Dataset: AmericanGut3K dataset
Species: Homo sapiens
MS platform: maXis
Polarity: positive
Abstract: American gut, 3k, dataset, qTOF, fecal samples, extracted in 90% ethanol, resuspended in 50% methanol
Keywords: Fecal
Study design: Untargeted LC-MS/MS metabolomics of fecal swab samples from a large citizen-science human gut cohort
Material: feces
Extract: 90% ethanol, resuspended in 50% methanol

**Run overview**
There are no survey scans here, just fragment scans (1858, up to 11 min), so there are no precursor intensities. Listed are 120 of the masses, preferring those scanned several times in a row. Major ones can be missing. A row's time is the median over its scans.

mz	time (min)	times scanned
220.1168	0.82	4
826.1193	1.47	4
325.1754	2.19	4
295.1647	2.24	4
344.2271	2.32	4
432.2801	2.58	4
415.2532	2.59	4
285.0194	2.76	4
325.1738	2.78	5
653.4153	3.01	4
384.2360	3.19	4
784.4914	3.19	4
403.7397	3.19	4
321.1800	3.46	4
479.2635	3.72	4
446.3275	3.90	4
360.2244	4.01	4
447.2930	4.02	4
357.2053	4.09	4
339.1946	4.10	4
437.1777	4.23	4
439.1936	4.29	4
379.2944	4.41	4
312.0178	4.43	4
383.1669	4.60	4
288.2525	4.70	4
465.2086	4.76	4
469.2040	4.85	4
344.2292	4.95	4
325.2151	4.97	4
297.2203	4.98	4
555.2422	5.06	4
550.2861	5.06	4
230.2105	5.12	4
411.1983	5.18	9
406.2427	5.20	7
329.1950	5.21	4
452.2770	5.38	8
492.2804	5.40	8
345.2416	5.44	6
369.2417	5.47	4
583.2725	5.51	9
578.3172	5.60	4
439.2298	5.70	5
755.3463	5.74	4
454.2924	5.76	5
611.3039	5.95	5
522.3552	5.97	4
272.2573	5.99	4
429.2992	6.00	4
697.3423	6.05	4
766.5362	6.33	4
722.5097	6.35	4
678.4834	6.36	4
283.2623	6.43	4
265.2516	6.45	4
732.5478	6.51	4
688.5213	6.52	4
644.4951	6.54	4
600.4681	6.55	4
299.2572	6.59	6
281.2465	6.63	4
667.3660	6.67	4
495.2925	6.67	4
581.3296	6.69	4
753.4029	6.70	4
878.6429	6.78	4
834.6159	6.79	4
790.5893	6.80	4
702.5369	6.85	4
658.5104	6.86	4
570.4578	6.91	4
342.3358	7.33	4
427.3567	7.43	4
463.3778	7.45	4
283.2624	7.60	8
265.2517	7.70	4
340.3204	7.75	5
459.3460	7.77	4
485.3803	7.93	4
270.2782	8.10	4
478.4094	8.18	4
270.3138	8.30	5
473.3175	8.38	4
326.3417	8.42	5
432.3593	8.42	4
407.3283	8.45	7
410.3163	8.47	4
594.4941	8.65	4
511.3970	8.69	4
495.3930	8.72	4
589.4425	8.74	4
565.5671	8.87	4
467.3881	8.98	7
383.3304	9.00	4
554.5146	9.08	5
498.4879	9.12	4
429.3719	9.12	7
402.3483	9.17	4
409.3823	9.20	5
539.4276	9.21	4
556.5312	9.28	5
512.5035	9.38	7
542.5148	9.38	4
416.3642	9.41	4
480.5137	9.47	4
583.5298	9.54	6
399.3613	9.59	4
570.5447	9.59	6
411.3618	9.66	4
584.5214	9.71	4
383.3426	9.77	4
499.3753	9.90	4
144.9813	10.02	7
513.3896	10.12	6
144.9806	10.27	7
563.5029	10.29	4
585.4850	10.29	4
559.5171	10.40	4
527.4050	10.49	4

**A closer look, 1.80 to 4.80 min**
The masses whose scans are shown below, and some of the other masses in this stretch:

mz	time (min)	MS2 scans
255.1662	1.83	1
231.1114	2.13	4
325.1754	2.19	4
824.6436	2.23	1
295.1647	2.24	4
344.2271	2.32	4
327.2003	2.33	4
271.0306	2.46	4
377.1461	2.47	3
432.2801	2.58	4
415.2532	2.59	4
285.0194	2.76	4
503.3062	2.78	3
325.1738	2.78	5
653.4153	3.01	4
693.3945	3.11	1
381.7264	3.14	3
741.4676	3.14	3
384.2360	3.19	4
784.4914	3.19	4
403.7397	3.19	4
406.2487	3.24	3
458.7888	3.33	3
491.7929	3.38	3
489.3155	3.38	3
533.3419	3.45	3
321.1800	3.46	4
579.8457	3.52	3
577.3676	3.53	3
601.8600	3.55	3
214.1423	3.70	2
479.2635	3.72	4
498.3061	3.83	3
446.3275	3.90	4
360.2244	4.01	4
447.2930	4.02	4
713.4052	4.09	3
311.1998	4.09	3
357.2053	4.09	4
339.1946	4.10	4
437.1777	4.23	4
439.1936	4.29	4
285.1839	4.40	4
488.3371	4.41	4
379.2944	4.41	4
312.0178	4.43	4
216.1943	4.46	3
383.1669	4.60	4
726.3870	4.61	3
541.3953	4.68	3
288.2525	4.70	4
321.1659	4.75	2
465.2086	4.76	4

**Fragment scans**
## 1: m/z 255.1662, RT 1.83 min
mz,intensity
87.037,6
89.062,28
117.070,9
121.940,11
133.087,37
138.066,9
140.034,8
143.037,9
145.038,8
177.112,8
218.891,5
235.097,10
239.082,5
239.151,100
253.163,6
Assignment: No confident formula. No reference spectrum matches.

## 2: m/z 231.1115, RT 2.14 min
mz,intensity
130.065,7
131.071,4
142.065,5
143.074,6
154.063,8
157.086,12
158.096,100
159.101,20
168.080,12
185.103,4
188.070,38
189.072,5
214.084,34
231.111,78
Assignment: [M+H]+ of C13H14N2O2. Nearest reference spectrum Tetrahydroharman-3-carboxylic acid, CC1NC(C(=O)O)Cc2c1[nH]c1ccccc21; the fit is partial, so an isomer is as likely. Belongs to Alkaloids and derivatives > Harmala alkaloids.
Peak formulas, by exact mass:
- 154.063 C11H8N+
- 158.096 C11H12N+
- 168.080 C12H10N+
- 188.070 C11H10NO2+
- 214.084 C13H12NO2+
- 231.111 C13H15N2O2+ (precursor)

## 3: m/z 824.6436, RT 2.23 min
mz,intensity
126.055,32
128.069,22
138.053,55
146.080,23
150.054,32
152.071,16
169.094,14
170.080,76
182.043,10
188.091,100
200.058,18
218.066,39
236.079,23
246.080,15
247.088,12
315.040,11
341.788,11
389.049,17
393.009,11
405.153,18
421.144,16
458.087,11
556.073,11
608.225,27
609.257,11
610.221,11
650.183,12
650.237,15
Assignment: By mass alone: 170.080 C8H12NO3+, 146.080 C6H12NO3+, 126.055 C6H8NO2+. No confident formula. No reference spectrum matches.

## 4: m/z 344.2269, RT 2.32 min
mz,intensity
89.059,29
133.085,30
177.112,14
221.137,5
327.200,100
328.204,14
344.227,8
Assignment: [M+NH4]+ of C14H30O8: heptaethylene glycol, OCCOCCOCCOCCOCCOCCOCCO. Class: Organooxygen compounds.
Structure candidates for C14H30O8 [M+NH4]+, most likely first:
- heptaethylene glycol, OCCOCCOCCOCCOCCOCCOCCO, p=0.97
- something else, p=0.03
Peak formulas, by exact mass:
- 89.059 C4H9O2+ (piece *CCOCCO)
- 133.085 C6H13O3+ (piece *CCOCCOCCO)
- 177.112 C8H17O4+ (piece *CCOCCOCCOCCO)
- 327.200 C14H31O8+
- 344.227 C14H34NO8+ (precursor)

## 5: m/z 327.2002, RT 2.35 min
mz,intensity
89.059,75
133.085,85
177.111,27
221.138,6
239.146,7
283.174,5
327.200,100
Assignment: Appears at about the same time as scan 4, and the two masses fit one molecule, C14H30O8, as [M+NH4]+ there and [M+H]+ here. The ion is then C14H31O8+.
Peak formulas, by exact mass:
- 89.059 C4H9O2+
- 133.085 C6H13O3+
- 177.111 C8H17O4+
- 221.138 C10H21O5+
- 239.146 C10H23O6+
- 283.174 C12H27O7+
- 327.200 C14H31O8+ (precursor)

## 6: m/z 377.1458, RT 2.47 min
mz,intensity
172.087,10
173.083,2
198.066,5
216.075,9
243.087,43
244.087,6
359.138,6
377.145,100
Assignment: C17H20N4O6, [M+H]+: Riboflavin or an isomer (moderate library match). Cc1cc2nc3c(=O)[nH]c(=O)nc-3n(CC(O)C(O)C(O)CO)c2cc1C. Class: Organoheterocyclic compounds > Pteridines and derivatives.
Peak formulas, by exact mass:
- 172.087 C10H10N3+
- 243.087 C12H11N4O2+
- 377.145 C17H21N4O6+ (precursor)

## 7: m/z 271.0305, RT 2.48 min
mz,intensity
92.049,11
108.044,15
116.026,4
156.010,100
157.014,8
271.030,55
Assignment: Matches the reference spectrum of sulfamethizole. Formula C9H10N4O2S2, ion [M+H]+, structure Cc1nnc(NS(=O)(=O)c2ccc(N)cc2)s1. Belongs to Benzenoids > Benzene and substituted derivatives.
Peak formulas, by exact mass:
- 92.049 C6H6N+ (piece *c1ccc(N)cc1)
- 108.044 C6H6NO+
- 116.026 C3H6N3S+
- 156.010 C6H6NO2S+ (piece *S(=O)(=O)c1ccc(N)cc1)
- 271.030 C9H11N4O2S2+ (precursor)

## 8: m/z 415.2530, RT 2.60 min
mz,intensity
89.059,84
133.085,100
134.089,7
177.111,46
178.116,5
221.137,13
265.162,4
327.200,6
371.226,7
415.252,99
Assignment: Nonaethylene glycol, C18H38O10, [M+H]+, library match (level 2). SMILES C(COCCOCCOCCOCCOCCOCCOCCO)OCCO Stereochemistry is not determined. Compound class: Organic oxygen compounds / Organooxygen compounds.
Peak formulas, by exact mass:
- 89.059 C4H9O2+ (piece *CCOCCO)
- 133.085 C6H13O3+ (piece *CCOCCOCCO)
- 177.111 C8H17O4+ (piece *CCOCCOCCOCCO)
- 221.137 C10H21O5+ (piece *CCOCCOCCOCCOCCO)
- 265.162 C12H25O6+ (piece *CCOCCOCCOCCOCCOCCO)
- 327.200 C14H31O8+ (piece *OCCOCCOCCOCCOCCOCCOCCO)
- 371.226 C16H35O9+
- 415.252 C18H39O10+ (precursor)

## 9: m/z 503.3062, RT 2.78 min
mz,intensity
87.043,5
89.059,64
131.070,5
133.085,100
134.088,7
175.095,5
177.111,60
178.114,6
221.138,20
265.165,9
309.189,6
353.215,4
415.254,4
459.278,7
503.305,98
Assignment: [M+H]+ of undecaethylene glycol (C22H46O12); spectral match. OCCOCCOCCOCCOCCOCCOCCOCCOCCOCCOCCO. Compound class: Organic oxygen compounds > Organooxygen compounds.
Peak formulas, by exact mass:
- 87.043 C4H7O2+
- 89.059 C4H9O2+ (piece *CCOCCO)
- 131.070 C6H11O3+
- 133.085 C6H13O3+ (piece *CCOCCOCCO)
- 175.095 C8H15O4+
- 177.111 C8H17O4+ (piece *CCOCCOCCOCCO)
- 221.138 C10H21O5+ (piece *CCOCCOCCOCCOCCO)
- 503.305 C22H47O12+ (precursor)

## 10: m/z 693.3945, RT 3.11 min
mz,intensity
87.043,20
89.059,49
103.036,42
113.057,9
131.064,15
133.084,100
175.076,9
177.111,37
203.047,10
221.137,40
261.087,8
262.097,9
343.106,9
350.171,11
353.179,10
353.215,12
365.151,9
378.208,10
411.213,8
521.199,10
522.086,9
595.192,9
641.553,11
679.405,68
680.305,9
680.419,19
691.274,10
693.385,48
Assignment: By mass alone: 89.059 C4H9O2+, 87.043 C4H7O2+. Often a marker: 89.059 (polyethylene glycol unit); isomers are possible. No confident formula. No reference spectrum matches.

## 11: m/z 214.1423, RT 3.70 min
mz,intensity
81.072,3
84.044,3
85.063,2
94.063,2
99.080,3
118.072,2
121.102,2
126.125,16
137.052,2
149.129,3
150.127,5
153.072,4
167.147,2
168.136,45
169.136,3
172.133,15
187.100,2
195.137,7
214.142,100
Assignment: Ion C11H20NO3+, likely [M+H]+ of C11H19NO3; structure open. Class: Carboxylic acids and derivatives.
Structure candidates for C11H19NO3 [M+H]+, most likely first:
- CC(=O)NC(CC1CCCCC1)C(=O)O, p=0.05
- 2-acetamidonon-8-enoic acid, C=CCCCCCC(NC(C)=O)C(=O)O, p=0.05
- something else, p=0.90
Peak formulas, by exact mass:
- 84.044 C4H6NO+
- 85.063 C5H9O+
- 99.080 C6H11O+
- 150.127 C10H16N+
- 168.136 C10H18NO+
- 172.133 C9H18NO2+
- 214.142 C11H20NO3+ (precursor)

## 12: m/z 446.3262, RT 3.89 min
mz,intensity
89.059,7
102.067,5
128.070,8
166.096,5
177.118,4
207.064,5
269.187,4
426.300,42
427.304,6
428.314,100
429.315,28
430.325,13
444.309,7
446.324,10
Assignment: The ion is C27H44NO4+. Class: Steroids and steroid derivatives.
Peak formulas, by exact mass:
- 128.070 C6H10NO2+
- 207.064 C11H11O4+
- 269.187 C19H25O+
- 428.314 C27H42NO3+
- 446.324 C27H44NO4+ (precursor)

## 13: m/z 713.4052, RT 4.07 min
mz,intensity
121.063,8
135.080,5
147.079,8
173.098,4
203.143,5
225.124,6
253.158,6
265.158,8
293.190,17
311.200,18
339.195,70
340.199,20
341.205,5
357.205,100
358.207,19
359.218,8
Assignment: The ion is C44H57O8+. Class: Steroids and steroid derivatives.
Peak formulas, by exact mass:
- 121.063 C8H9O+
- 135.080 C9H11O+
- 147.079 C10H11O+
- 225.124 C16H17O+
- 253.158 C18H21O+
- 265.158 C19H21O+
- 311.200 C21H27O2+
- 339.195 C22H27O3+
- 357.205 C22H29O4+
- 359.218 C22H31O4+

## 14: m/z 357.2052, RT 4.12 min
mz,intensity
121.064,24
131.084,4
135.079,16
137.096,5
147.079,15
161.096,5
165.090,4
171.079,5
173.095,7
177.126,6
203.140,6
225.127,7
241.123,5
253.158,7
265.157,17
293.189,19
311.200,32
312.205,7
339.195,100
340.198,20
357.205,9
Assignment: Ion C22H29O4+, likely [M+H]+ of C22H28O4; structure open. Class: Steroids and steroid derivatives.
Structure candidates for C22H28O4 [M+H]+, most likely first:
- CC(C(=O)O)C1CCC2C3CCC4=CC(=O)C=CC4(C)C3C(=O)CC12C, p=0.08
- CC1CC2C3CCC4=CC(=O)C=CC4(C)C3CCC2(C)C1C(=O)C(=O)O, p=0.05
- CC(C(=O)O)C1CCC2C3CCC4=CC(=O)C=CC4(C)C3CC(=O)C12C (in silico), p=0.05
- CC1CC2C3CCC4=CC(=O)C=CC4(C)C34OC4CC2(C)C1C(=O)CO, p=0.04
- something else, p=0.78
Peak formulas, by exact mass:
- 121.064 C8H9O+
- 131.084 C10H11+
- 135.079 C9H11O+
- 147.079 C10H11O+
- 161.096 C11H13O+
- 165.090 C10H13O2+
- 171.079 C12H11O+
- 173.095 C12H13O+
- 177.126 C12H17O+
- 203.140 C14H19O+
- 225.127 C16H17O+
- 253.158 C18H21O+
- 265.157 C19H21O+
- 293.189 C21H25O+
- 339.195 C22H27O3+
- 357.205 C22H29O4+ (precursor)

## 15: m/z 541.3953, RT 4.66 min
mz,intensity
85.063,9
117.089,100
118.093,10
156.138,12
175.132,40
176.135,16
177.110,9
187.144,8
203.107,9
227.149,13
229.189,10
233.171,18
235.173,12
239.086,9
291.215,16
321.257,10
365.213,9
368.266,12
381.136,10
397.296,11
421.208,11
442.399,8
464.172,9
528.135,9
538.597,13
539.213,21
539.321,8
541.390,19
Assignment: Ion formula probably C27H57O10+. Some main peaks are unassigned, so the spectrum may be mixed.

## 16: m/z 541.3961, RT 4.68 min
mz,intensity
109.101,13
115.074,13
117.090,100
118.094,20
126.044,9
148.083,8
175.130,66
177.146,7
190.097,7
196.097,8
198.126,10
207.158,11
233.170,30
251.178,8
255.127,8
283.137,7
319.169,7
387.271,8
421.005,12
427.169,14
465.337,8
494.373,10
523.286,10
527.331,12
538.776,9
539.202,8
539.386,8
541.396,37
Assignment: [M+H]+ of C27H56O10, probably PPG (9), CC(O)COC(C)COC(C)COC(C)COC(C)COC(C)COC(C)COC(C)COC(C)CO. Class: Organooxygen compounds.
Structure candidates for C27H56O10 [M+H]+, most likely first:
- PPG (9), CC(O)COC(C)COC(C)COC(C)COC(C)COC(C)COC(C)COC(C)COC(C)CO, p=0.83
- something else, p=0.17
Peak formulas, by exact mass:
- 109.101 C8H13+
- 115.074 C6H11O2+
- 117.090 C6H13O2+
- 175.130 C9H19O3+
- 177.146 C9H21O3+
- 207.158 C10H23O4+ (piece *COC(C)COC(C)COC(C)CO)
- 251.178 C19H23+
- 283.137 C11H23O8+
- 465.337 C24H49O8+
- 541.396 C27H57O10+ (precursor)

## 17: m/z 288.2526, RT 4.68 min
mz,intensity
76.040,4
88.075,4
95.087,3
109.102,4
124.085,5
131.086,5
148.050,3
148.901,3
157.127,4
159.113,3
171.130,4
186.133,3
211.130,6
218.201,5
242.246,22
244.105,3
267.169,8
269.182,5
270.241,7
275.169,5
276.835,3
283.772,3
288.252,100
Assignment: Ion C16H34NO3+, likely [M+H]+ of C16H33NO3; structure open.

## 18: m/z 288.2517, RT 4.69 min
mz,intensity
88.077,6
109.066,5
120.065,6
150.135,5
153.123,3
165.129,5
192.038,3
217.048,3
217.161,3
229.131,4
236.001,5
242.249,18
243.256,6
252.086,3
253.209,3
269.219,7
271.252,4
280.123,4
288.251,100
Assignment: Ion C16H34NO3+, likely [M+H]+ of C16H33NO3; structure open.

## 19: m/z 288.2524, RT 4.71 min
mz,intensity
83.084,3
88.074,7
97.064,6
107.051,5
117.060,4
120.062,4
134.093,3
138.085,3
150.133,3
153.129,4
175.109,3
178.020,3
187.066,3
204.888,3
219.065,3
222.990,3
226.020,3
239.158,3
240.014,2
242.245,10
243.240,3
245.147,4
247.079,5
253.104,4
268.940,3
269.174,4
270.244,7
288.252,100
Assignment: Ion C16H34NO3+, likely [M+H]+ of C16H33NO3; structure open.

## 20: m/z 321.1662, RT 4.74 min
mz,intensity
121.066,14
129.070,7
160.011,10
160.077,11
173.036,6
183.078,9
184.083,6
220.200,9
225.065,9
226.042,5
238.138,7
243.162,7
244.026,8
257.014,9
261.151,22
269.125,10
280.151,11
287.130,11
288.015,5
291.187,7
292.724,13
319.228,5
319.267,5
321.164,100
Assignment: Ion formula probably C16H26NaO5+. This scan alone may not settle the call.

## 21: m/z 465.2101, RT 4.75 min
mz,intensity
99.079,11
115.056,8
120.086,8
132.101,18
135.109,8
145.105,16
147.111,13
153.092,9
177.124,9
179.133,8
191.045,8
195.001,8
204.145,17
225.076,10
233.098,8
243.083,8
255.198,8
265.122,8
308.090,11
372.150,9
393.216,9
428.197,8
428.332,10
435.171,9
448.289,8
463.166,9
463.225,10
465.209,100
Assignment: Ion formula probably C22H34NaO9+. This scan alone may not settle the call.

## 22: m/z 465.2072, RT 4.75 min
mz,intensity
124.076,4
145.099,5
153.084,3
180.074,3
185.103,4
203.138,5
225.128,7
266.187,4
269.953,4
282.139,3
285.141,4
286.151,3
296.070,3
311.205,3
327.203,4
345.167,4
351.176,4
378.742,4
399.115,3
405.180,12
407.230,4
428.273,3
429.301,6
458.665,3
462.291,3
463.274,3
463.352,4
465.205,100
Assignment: Ion formula probably C22H34NaO9+. This scan alone may not settle the call.

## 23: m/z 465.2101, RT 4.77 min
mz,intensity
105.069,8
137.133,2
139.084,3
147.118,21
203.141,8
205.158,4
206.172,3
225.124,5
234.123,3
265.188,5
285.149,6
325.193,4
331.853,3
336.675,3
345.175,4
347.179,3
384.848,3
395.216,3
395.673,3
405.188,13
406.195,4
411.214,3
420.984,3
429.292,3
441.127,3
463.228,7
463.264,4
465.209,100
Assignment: Ion formula probably C22H34NaO9+. This scan alone may not settle the call.

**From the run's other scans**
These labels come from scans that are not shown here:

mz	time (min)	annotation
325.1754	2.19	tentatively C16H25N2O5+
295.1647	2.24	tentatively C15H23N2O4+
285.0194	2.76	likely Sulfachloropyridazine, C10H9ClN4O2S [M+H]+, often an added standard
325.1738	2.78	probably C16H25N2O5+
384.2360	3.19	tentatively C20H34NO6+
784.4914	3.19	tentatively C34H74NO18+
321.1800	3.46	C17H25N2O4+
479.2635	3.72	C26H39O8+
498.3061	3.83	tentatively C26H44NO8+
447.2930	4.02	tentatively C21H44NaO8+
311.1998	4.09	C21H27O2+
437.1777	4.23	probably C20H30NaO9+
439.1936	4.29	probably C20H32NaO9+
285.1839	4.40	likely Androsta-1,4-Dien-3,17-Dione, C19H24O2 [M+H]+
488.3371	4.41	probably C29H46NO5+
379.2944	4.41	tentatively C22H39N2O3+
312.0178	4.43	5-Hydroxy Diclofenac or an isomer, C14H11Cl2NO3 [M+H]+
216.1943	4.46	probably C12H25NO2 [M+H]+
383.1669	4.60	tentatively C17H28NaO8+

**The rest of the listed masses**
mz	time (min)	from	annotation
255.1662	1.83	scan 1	unknown
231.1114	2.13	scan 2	tentatively Tetrahydroharman-3-carboxylic acid or an isomer, C13H14N2O2 [M+H]+
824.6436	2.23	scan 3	unknown
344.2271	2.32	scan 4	heptaethylene glycol, C14H30O8 [M+NH4]+, usually a lab contaminant
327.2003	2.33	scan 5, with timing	probably [M+H]+ of the molecule that gives 344.2271 (heptaethylene glycol), usually a lab contaminant
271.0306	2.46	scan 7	putatively sulfamethizole, C9H10N4O2S2 [M+H]+, often an added standard
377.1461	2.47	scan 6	tentatively Riboflavin or an isomer, C17H20N4O6 [M+H]+
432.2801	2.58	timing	probably [M+NH4]+ of the molecule that gives 415.2532 (putatively Nonaethylene glycol), usually a lab contaminant
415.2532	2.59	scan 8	putatively Nonaethylene glycol, C18H38O10 [M+H]+, usually a lab contaminant
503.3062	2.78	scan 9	putatively undecaethylene glycol, C22H46O12 [M+H]+, usually a lab contaminant
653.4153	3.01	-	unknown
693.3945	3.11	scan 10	unknown
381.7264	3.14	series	probably a PEG-type polymer or detergent, in a series 44.026 Da apart in neutral mass
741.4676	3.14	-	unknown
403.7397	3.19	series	probably a PEG-type polymer or detergent, in a series 44.026 Da apart in neutral mass
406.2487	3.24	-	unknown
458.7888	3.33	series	probably a PEG-type polymer or detergent, in a series 44.026 Da apart in neutral mass
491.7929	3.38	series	probably a PEG-type polymer or detergent, in a series 44.026 Da apart in neutral mass
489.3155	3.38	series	probably a PEG-type polymer or detergent, in a series 44.026 Da apart in neutral mass
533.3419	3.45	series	probably a PEG-type polymer or detergent, in a series 44.026 Da apart in neutral mass
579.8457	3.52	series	probably a PEG-type polymer or detergent, in a series 44.026 Da apart in neutral mass
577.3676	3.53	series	probably a PEG-type polymer or detergent, in a series 44.026 Da apart in neutral mass
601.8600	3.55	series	probably a PEG-type polymer or detergent, in a series 44.026 Da apart in neutral mass
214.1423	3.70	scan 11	probably C11H19NO3 [M+H]+
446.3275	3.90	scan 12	C27H44NO4+
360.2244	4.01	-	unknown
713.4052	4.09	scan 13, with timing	probably [2M+H]+ of the molecule that gives 357.2053 (C22H28O4)
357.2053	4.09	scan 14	probably C22H28O4 [M+H]+
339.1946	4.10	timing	probably [M+H-H2O]+ of the molecule that gives 357.2053 (C22H28O4)
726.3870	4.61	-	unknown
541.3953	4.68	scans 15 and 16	likely PPG (9), C27H56O10 [M+H]+, usually a lab contaminant
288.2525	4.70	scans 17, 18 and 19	probably C16H33NO3 [M+H]+
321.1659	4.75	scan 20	tentatively C16H26NaO5+
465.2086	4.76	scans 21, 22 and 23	tentatively C22H34NaO9+

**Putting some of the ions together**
- At 2.32 min, 2 masses probably come from one molecule, heptaethylene glycol (C14H30O8), usually a lab contaminant: 344.2271 [M+NH4]+ and 327.2003 [M+H]+.
- At 2.59 min, 2 masses probably come from one molecule, putatively Nonaethylene glycol (C18H38O10), usually a lab contaminant: 415.2532 [M+H]+ and 432.2801 [M+NH4]+.
- At 4.09 min, 3 masses probably come from one molecule, C22H28O4: 357.2053 [M+H]+, 339.1946 [M+H-H2O]+ and 713.4052 [2M+H]+.